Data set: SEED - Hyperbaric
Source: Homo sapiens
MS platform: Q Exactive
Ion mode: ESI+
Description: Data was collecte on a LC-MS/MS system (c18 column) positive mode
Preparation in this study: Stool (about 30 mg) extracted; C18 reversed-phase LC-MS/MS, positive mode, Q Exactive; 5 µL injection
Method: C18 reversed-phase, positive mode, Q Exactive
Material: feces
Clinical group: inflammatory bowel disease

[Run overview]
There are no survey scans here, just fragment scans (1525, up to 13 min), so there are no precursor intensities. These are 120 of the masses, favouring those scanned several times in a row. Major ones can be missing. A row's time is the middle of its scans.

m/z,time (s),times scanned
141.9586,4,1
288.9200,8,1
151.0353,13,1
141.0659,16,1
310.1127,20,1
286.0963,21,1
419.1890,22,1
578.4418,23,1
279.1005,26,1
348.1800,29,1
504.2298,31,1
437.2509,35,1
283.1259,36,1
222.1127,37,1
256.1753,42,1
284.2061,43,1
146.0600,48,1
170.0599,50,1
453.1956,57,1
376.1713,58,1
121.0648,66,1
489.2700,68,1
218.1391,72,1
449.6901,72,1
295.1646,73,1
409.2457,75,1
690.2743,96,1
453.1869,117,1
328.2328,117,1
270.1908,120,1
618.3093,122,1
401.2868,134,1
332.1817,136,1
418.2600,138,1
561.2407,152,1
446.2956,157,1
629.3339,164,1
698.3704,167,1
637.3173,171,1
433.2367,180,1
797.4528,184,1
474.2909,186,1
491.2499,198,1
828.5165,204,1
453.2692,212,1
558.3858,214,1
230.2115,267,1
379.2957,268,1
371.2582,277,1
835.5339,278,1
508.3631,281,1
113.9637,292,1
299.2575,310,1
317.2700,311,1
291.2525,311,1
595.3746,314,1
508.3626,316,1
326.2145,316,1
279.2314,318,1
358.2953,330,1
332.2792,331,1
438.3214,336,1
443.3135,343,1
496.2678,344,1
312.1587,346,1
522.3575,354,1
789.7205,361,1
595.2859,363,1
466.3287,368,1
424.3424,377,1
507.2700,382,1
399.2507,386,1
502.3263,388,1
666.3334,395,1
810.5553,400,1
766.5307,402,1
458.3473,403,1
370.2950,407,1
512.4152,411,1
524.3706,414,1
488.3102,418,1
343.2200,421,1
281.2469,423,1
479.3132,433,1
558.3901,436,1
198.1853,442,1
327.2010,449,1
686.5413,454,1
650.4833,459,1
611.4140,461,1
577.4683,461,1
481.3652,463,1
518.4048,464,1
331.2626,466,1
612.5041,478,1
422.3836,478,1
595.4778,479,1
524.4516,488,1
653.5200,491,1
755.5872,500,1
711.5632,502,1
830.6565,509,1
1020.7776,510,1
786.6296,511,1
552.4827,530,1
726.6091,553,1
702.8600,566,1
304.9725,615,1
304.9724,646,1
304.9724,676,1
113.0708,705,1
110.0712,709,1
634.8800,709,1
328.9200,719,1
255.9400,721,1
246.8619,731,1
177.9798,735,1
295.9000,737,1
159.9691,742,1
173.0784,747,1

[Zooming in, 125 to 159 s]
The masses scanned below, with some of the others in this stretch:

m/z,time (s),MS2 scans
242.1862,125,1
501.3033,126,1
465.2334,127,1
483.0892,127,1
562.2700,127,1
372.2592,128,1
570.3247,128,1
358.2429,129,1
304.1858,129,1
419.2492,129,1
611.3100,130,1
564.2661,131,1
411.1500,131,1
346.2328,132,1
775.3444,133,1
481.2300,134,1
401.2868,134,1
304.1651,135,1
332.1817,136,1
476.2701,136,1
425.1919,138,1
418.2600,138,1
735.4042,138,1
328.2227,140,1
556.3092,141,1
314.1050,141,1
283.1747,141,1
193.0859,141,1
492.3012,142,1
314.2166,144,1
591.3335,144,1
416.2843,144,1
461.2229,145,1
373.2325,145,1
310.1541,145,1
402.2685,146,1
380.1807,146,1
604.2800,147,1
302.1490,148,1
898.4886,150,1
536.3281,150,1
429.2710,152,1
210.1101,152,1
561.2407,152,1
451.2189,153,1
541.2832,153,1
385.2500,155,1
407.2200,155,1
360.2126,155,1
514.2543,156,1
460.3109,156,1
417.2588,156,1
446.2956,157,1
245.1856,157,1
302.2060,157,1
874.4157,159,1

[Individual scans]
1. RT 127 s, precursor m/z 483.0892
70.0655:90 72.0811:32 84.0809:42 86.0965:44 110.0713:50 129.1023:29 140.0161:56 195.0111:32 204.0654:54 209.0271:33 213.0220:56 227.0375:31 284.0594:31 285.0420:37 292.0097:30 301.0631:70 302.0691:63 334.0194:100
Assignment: Low-mass fragments fit 129.1023 C6H13N2O+, 110.0713 C5H8N3+, 86.0965 C5H12N+, 84.0809 C5H10N+, 72.0811 C4H10N+, 70.0655 C4H8N+. Often a marker: 110.0713 (histidine immonium), 86.0965 (leucine or isoleucine immonium), 84.0809 (lysine or pipecolate immonium); isomers are possible.

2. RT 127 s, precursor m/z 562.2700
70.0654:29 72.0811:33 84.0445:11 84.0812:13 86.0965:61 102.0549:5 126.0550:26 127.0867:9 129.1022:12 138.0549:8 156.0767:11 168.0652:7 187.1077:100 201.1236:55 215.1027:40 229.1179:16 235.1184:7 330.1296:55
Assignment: Tentative composition C23H40N5O11+. (p = 0.56).
Peak formulas, by exact mass: 70.0654 C4H8N+; 72.0811 C4H10N+; 84.0445 C4H6NO+; 84.0812 C5H10N+; 86.0965 C5H12N+; 102.0549 C4H8NO2+; 126.0550 C6H8NO2+; 127.0867 C6H11N2O+; 129.1022 C6H13N2O+; 138.0549 C7H8NO2+; 156.0767 C6H10N3O2+; 168.0652 C8H10NO3+; 187.1077 C8H15N2O3+; 201.1236 C9H17N2O3+; 215.1027 C9H15N2O4+; 229.1179 C10H17N2O4+; 330.1296 C13H20N3O7+

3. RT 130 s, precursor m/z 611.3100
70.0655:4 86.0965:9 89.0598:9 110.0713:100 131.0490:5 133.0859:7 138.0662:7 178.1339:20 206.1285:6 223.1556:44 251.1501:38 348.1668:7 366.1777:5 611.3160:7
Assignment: Low-mass fragments fit 138.0662 C6H8N3O+, 133.0859 C6H13O3+, 110.0713 C5H8N3+, 89.0598 C4H9O2+, 86.0965 C5H12N+. Often a marker: 110.0713 (histidine immonium); isomers are possible.

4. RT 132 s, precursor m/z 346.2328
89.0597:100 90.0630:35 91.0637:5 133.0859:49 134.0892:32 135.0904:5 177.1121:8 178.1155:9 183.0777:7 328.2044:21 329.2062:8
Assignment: Low-mass fragments fit 133.0859 C6H13O3+, 89.0597 C4H9O2+. Often a marker: 133.0859 (polyethylene glycol unit), 89.0597 (polyethylene glycol unit); isomers are possible.

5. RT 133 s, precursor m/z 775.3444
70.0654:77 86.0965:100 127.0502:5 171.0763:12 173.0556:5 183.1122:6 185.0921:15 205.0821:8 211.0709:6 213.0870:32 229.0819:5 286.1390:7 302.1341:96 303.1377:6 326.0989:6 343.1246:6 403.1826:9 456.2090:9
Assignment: Ion C31H51N8O15+, likely [M+H]+ of C31H50N8O15; structure open. (p = 0.80).
Peak formulas, by exact mass: 70.0654 C4H8N+; 86.0965 C5H12N+; 127.0502 C5H7N2O2+; 171.0763 C7H11N2O3+; 173.0556 C6H9N2O4+; 183.1122 C9H15N2O2+; 185.0921 C8H13N2O3+; 205.0821 C7H13N2O5+; 211.0709 C9H11N2O4+; 213.0870 C9H13N2O4+; 229.0819 C9H13N2O5+; 286.1390 C12H20N3O5+; 302.1341 C12H20N3O6+

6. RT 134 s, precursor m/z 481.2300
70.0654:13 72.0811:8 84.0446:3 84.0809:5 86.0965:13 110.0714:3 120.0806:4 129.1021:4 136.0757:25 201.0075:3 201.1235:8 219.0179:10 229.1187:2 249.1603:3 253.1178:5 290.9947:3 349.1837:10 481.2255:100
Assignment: Low-mass fragments fit 136.0757 C8H10NO+, 129.1021 C6H13N2O+, 120.0806 C8H10N+, 110.0714 C5H8N3+, 86.0965 C5H12N+, 84.0809 C5H10N+, 84.0446 C4H6NO+, 72.0811 C4H10N+, 70.0654 C4H8N+. Often a marker: 136.0757 (tyrosine immonium), 120.0806 (phenylalanine immonium), 86.0965 (leucine or isoleucine immonium); isomers are possible.

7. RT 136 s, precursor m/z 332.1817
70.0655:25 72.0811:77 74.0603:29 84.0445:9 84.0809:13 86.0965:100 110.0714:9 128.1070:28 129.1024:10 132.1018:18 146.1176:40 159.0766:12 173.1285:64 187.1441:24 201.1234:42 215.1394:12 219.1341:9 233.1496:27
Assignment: Tentative composition C14H26N3O6+. (p = 0.54).
Peak formulas, by exact mass: 70.0655 C4H8N+; 72.0811 C4H10N+; 74.0603 C3H8NO+; 84.0445 C4H6NO+; 84.0809 C5H10N+; 86.0965 C5H12N+; 110.0714 C5H8N3+; 128.1070 C7H14NO+; 129.1024 C6H13N2O+; 132.1018 C6H14NO2+; 146.1176 C7H16NO2+; 159.0766 C6H11N2O3+; 173.1285 C8H17N2O2+; 187.1441 C9H19N2O2+; 201.1234 C9H17N2O3+; 215.1394 C10H19N2O3+; 219.1341 C9H19N2O4+; 233.1496 C10H21N2O4+ loss of C4H5NO2

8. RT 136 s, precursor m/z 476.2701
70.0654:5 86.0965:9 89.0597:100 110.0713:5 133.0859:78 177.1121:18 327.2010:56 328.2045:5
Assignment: Ion C19H42NO12+, likely [M+NH4]+ of C19H38O12; structure open. (p = 0.79).
Possible structures for C19H38O12 [M+NH4]+ (probability): OCCOCCOCCOCCOCCOCCOCCOC1OCC(O)C(O)C1O (in silico) (14%); OCCOCCOCCOCCOCCOCCOCCOC1OC(CO)C(O)C1O (in silico) (3%); other (83%)
Peak formulas, by exact mass: 89.0597 C4H9O2+; 133.0859 C6H13O3+; 177.1121 C8H17O4+; 327.2010 C14H31O8+

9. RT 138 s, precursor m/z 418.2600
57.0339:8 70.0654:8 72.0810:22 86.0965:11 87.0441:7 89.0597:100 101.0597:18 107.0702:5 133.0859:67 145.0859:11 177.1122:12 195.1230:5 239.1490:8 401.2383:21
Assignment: Low-mass fragments fit 145.0859 C7H13O3+, 133.0859 C6H13O3+, 107.0702 C4H11O3+, 101.0597 C5H9O2+, 89.0597 C4H9O2+, 87.0441 C4H7O2+, 86.0965 C5H12N+, 72.0810 C4H10N+, 70.0654 C4H8N+, 57.0339 C3H5O+. Often a marker: 133.0859 (polyethylene glycol unit), 89.0597 (polyethylene glycol unit); isomers are possible. Ranked ion formulas (unconfirmed): C24H36NO5+ 0.16.

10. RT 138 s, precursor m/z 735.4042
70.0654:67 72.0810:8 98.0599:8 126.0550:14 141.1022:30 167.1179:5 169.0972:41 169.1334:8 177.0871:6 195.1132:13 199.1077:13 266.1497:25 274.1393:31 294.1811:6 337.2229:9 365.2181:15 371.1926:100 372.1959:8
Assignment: Tentative composition C34H55N8O10+. (p = 0.78). Class: Polypeptides.
Peak formulas, by exact mass: 70.0654 C4H8N+; 72.0810 C4H10N+; 98.0599 C5H8NO+; 126.0550 C6H8NO2+; 141.1022 C7H13N2O+; 167.1179 C9H15N2O+; 169.0972 C8H13N2O2+; 169.1334 C9H17N2O+; 177.0871 C6H13N2O4+; 195.1132 C10H15N2O2+; 199.1077 C9H15N2O3+; 266.1497 C13H20N3O3+; 274.1393 C11H20N3O5+; 294.1811 C15H24N3O3+

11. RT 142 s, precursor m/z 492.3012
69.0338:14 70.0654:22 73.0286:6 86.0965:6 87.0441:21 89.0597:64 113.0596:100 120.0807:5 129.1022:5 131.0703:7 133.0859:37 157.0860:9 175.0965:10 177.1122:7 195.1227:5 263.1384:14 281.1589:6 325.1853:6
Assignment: Low-mass fragments fit 157.0860 C8H13O3+, 133.0859 C6H13O3+, 131.0703 C6H11O3+, 120.0807 C8H10N+, 113.0596 C6H9O2+, 89.0597 C4H9O2+, 87.0441 C4H7O2+, 86.0965 C5H12N+, 73.0286 C3H5O2+, 70.0654 C4H8N+, 69.0338 C4H5O+. Often a marker: 133.0859 (polyethylene glycol unit), 89.0597 (polyethylene glycol unit), 70.0654 (proline immonium); isomers are possible.

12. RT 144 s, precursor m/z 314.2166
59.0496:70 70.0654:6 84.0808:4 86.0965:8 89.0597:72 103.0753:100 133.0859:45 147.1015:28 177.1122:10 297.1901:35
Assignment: Likely hexaethylene glycol monomethyl ether, COCCOCCOCCOCCOCCOCCO (C13H28O7, [M+NH4]+). (p = 0.78). Class: Organooxygen compounds.
Possible structures for C13H28O7 [M+NH4]+ (probability): hexaethylene glycol monomethyl ether, COCCOCCOCCOCCOCCOCCO (78%); other (22%)
Peak formulas, by exact mass: 59.0496 C3H7O+; 89.0597 C4H9O2+; 103.0753 C5H11O2+ from *CCOCCOC; 133.0859 C6H13O3+; 147.1015 C7H15O3+ from *CCOCCOCCOC; 297.1901 C13H29O7+ loss of NH3

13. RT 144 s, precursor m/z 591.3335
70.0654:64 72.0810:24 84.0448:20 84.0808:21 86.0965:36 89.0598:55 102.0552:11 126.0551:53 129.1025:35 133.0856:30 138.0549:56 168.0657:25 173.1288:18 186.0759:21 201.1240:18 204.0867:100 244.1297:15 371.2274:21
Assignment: Ion C24H51N2O14+, likely [M+NH4]+ of C24H47NO14; structure open. (p = 0.85).
Possible structures for C24H47NO14 [M+NH4]+ (probability): CC(=O)NC1C(OCCOCCOCCOCCOCCOCCOCCOCCO)OC(CO)C(O)C1O (in silico) (16%); other (84%)
Peak formulas, by exact mass: 70.0654 C4H8N+; 72.0810 C4H10N+; 84.0448 C4H6NO+; 84.0808 C5H10N+; 86.0965 C5H12N+; 89.0598 C4H9O2+; 102.0552 C4H8NO2+; 126.0551 C6H8NO2+; 129.1025 C6H13N2O+; 133.0856 C6H13O3+; 138.0549 C7H8NO2+; 168.0657 C8H10NO3+; 173.1288 C8H17N2O2+; 186.0759 C8H12NO4+; 201.1240 C9H17N2O3+; 204.0867 C8H14NO5+; 371.2274 C16H35O9+

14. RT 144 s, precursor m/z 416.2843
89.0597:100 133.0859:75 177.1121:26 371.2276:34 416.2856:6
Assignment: Ion C18H42NO9+, likely [M+NH4]+ of C18H38O9; structure open. (p = 0.84).
Possible structures for C18H38O9 [M+NH4]+ (probability): 3,6,9,12,15,18,21,24-octaoxahexacosan-1-ol, CCOCCOCCOCCOCCOCCOCCOCCOCCO (41%); other (59%)
Peak formulas, by exact mass: 89.0597 C4H9O2+; 133.0859 C6H13O3+; 177.1121 C8H17O4+; 371.2276 C16H35O9+ loss of C2H7N; 416.2856 C18H42NO9+ precursor

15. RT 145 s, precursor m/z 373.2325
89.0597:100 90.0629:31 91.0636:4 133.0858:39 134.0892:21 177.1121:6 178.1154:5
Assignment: Low-mass fragments fit 133.0858 C6H13O3+, 89.0597 C4H9O2+. Often a marker: 133.0858 (polyethylene glycol unit), 89.0597 (polyethylene glycol unit); isomers are possible.

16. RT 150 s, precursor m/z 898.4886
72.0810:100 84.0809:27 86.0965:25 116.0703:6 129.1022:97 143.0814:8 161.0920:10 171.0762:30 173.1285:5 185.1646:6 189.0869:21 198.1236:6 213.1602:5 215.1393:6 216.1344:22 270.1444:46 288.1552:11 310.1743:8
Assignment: Low-mass fragments fit 171.0762 C7H11N2O3+, 161.0920 C6H13N2O3+, 143.0814 C6H11N2O2+, 129.1022 C6H13N2O+, 116.0703 C5H10NO2+, 86.0965 C5H12N+, 84.0809 C5H10N+, 72.0810 C4H10N+. Often a marker: 86.0965 (leucine or isoleucine immonium), 84.0809 (lysine or pipecolate immonium); isomers are possible.

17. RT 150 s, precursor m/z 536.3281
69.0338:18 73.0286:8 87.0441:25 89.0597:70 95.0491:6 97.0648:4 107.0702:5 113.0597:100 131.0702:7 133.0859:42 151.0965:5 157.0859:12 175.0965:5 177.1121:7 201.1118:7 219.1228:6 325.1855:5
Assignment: Ion C22H50NO13+, likely [M+NH4]+ of C22H46O13; structure open. (p = 0.79).
Peak formulas, by exact mass: 69.0338 C4H5O+; 73.0286 C3H5O2+; 87.0441 C4H7O2+; 89.0597 C4H9O2+; 95.0491 C6H7O+; 97.0648 C6H9O+; 107.0702 C4H11O3+; 113.0597 C6H9O2+; 131.0702 C6H11O3+; 133.0859 C6H13O3+; 151.0965 C6H15O4+; 157.0859 C8H13O3+; 175.0965 C8H15O4+; 177.1121 C8H17O4+; 201.1118 C10H17O4+; 219.1228 C10H19O5+

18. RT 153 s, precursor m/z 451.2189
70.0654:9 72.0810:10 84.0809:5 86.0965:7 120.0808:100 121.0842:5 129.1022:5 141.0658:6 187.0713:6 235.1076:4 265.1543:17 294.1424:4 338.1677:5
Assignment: Low-mass fragments fit 141.0658 C6H9N2O2+, 129.1022 C6H13N2O+, 120.0808 C8H10N+, 86.0965 C5H12N+, 84.0809 C5H10N+, 72.0810 C4H10N+, 70.0654 C4H8N+. Often a marker: 120.0808 (phenylalanine immonium); isomers are possible. Ranked ion formulas (unconfirmed): C21H31N4O7+ 0.24.

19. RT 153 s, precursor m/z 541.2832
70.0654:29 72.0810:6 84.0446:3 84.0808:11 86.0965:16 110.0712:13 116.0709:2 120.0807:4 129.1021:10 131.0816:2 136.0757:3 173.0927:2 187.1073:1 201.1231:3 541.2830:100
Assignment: Appears at about the same time as scan 17, and together they fit one molecule, C22H46O13, as [M+NH4]+ there and [M+Na]+ here. Without that clue: Low-mass fragments fit 136.0757 C8H10NO+, 131.0816 C5H11N2O2+, 129.1021 C6H13N2O+, 120.0807 C8H10N+, 116.0709 C5H10NO2+, 110.0712 C5H8N3+, 86.0965 C5H12N+, 84.0808 C5H10N+, 84.0446 C4H6NO+, 72.0810 C4H10N+, 70.0654 C4H8N+. Often a marker: 110.0712 (histidine immonium), 86.0965 (leucine or isoleucine immonium), 84.0808 (lysine or pipecolate immonium); isomers are possible.

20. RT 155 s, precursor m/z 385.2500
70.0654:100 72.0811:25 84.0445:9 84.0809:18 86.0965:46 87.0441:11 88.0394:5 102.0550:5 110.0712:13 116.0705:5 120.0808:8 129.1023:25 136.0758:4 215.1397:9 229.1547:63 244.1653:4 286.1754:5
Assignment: Low-mass fragments fit 129.1023 C6H13N2O+, 120.0808 C8H10N+, 116.0705 C5H10NO2+, 110.0712 C5H8N3+, 88.0394 C3H6NO2+, 87.0441 C4H7O2+, 86.0965 C5H12N+, 84.0809 C5H10N+, 84.0445 C4H6NO+, 72.0811 C4H10N+, 70.0654 C4H8N+. Often a marker: 86.0965 (leucine or isoleucine immonium), 84.0809 (lysine or pipecolate immonium), 70.0654 (proline immonium); isomers are possible. Ranked ion formulas (unconfirmed): C23H33N2O3+ 0.11.

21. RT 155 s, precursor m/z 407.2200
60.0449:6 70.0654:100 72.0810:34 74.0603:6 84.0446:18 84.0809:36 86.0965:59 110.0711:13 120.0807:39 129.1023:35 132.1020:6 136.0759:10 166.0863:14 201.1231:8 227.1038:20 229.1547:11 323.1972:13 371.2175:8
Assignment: Ion C18H35N2O6S+, likely [M+H]+ of C18H34N2O6S; structure open. This scan alone may not settle the call. (p = 0.71).
Possible structures for C18H34N2O6S [M+H]+ (probability): CCCCCC(CC(=O)OC(CC(=O)[O-])C[N+](C)(C)C)SCC(N)C(=O)O (in silico) (12%); other (88%)
Peak formulas, by exact mass: 60.0449 C2H6NO+; 70.0654 C4H8N+; 72.0810 C4H10N+; 74.0603 C3H8NO+; 84.0446 C4H6NO+; 84.0809 C5H10N+; 86.0965 C5H12N+; 120.0807 C8H10N+; 129.1023 C6H13N2O+; 132.1020 C6H14NO2+; 136.0759 C8H10NO+; 166.0863 C9H12NO2+; 201.1231 C9H17N2O3+; 229.1547 C11H21N2O3+; 323.1972 C17H27N2O4+; 371.2175 C18H31N2O6+

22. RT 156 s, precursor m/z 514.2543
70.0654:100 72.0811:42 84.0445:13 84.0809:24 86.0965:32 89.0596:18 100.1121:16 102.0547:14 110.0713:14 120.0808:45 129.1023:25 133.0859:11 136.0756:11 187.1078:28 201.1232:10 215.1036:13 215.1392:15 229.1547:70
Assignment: Tentative composition C27H36N3O7+. (p = 0.53).
Peak formulas, by exact mass: 70.0654 C4H8N+; 72.0811 C4H10N+; 84.0445 C4H6NO+; 84.0809 C5H10N+; 86.0965 C5H12N+; 100.1121 C6H14N+; 102.0547 C4H8NO2+; 110.0713 C5H8N3+; 120.0808 C8H10N+; 129.1023 C6H13N2O+; 136.0756 C8H10NO+; 187.1078 C8H15N2O3+; 201.1232 C9H17N2O3+; 215.1036 C9H15N2O4+; 215.1392 C10H19N2O3+; 229.1547 C11H21N2O3+

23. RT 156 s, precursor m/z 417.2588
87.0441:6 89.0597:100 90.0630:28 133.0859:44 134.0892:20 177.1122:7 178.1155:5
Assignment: Low-mass fragments fit 133.0859 C6H13O3+, 89.0597 C4H9O2+, 87.0441 C4H7O2+. Often a marker: 133.0859 (polyethylene glycol unit), 89.0597 (polyethylene glycol unit); isomers are possible. Ranked ion formulas (unconfirmed): C20H37N2O7+ 0.25.

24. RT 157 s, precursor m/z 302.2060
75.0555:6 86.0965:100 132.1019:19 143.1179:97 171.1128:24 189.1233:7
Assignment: Ion C14H28N3O4+, likely [M+H]+ of C14H27N3O4; structure open. (p = 0.99).
Possible structures for C14H27N3O4 [M+H]+ (probability): Gly-Ile-Ile, CCC(C)C(NC(=O)C(NC(=O)CN)C(C)CC)C(=O)O (17%); Gly-Leu-Ile, CCC(C)C(NC(=O)C(CC(C)C)NC(=O)CN)C(=O)O (5%); Gly-Ile-Leu, CCC(C)C(NC(=O)CN)C(=O)NC(CC(C)C)C(=O)O (4%); other (74%)
Peak formulas, by exact mass: 75.0555 C2H7N2O+; 86.0965 C5H12N+; 132.1019 C6H14NO2+; 143.1179 C7H15N2O+; 171.1128 C8H15N2O2+; 189.1233 C8H17N2O3+

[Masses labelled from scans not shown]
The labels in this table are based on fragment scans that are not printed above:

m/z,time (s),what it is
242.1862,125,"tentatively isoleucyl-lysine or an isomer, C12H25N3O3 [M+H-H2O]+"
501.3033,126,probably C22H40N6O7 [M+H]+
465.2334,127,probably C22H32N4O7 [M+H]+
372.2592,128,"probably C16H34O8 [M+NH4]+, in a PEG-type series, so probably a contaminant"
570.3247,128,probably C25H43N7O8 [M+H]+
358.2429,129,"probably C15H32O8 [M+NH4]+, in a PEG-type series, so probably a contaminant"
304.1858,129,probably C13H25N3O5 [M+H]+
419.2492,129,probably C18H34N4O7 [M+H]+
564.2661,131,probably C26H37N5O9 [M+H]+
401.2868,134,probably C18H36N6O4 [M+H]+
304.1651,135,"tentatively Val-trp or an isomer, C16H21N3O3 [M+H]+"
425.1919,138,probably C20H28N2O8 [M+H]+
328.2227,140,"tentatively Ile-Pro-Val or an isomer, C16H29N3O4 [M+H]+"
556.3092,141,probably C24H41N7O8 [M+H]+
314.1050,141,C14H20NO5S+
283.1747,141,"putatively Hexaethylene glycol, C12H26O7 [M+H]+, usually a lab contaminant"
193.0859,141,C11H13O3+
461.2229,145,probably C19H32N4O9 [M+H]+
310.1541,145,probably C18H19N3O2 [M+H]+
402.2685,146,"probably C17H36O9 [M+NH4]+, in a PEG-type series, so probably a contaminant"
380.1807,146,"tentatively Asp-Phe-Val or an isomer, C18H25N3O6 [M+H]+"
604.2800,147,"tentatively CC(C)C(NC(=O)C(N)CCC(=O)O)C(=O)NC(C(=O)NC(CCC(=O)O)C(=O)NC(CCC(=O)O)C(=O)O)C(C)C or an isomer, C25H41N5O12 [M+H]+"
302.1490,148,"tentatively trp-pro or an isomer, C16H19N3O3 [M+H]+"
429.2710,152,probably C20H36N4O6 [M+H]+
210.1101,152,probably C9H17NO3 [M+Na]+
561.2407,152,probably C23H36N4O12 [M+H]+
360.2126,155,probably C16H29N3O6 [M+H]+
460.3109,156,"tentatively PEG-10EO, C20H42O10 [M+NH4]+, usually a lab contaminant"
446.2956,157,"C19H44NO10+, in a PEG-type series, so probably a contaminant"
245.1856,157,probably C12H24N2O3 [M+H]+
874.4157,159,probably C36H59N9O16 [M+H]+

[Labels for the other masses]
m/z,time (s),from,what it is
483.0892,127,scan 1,unlabelled
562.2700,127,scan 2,tentatively C23H40N5O11+
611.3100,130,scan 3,unlabelled
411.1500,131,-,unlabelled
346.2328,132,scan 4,unlabelled
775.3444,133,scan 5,probably C31H50N8O15 [M+H]+
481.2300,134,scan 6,unlabelled
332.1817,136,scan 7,tentatively C14H26N3O6+
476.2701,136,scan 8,probably C19H38O12 [M+NH4]+
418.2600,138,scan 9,unlabelled
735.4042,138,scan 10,tentatively C34H55N8O10+
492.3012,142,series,"probably a PEG-type polymer or detergent, in a series with steps of C2H4O"
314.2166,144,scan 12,"likely hexaethylene glycol monomethyl ether, C13H28O7 [M+NH4]+, usually a lab contaminant"
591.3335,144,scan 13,probably C24H47NO14 [M+NH4]+
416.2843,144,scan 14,"probably C18H38O9 [M+NH4]+, in a PEG-type series, so probably a contaminant"
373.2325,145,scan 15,unlabelled
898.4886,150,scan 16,unlabelled
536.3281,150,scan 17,"probably C22H46O13 [M+NH4]+, in a PEG-type series, so probably a contaminant"
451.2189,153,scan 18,unlabelled
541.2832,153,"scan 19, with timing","probably [M+Na]+ of the molecule that gives 536.3281 (C22H46O13), in a PEG-type series, so probably a contaminant"
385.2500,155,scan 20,unlabelled
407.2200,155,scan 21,probably C18H34N2O6S [M+H]+
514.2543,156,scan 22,tentatively C27H36N3O7+
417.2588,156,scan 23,unlabelled
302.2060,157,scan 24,probably C14H27N3O4 [M+H]+

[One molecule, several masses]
- At 150 s, 2 masses probably come from one molecule, C22H46O13, in a PEG-type series, so probably a contaminant: 536.3281 [M+NH4]+ and 541.2832 [M+Na]+.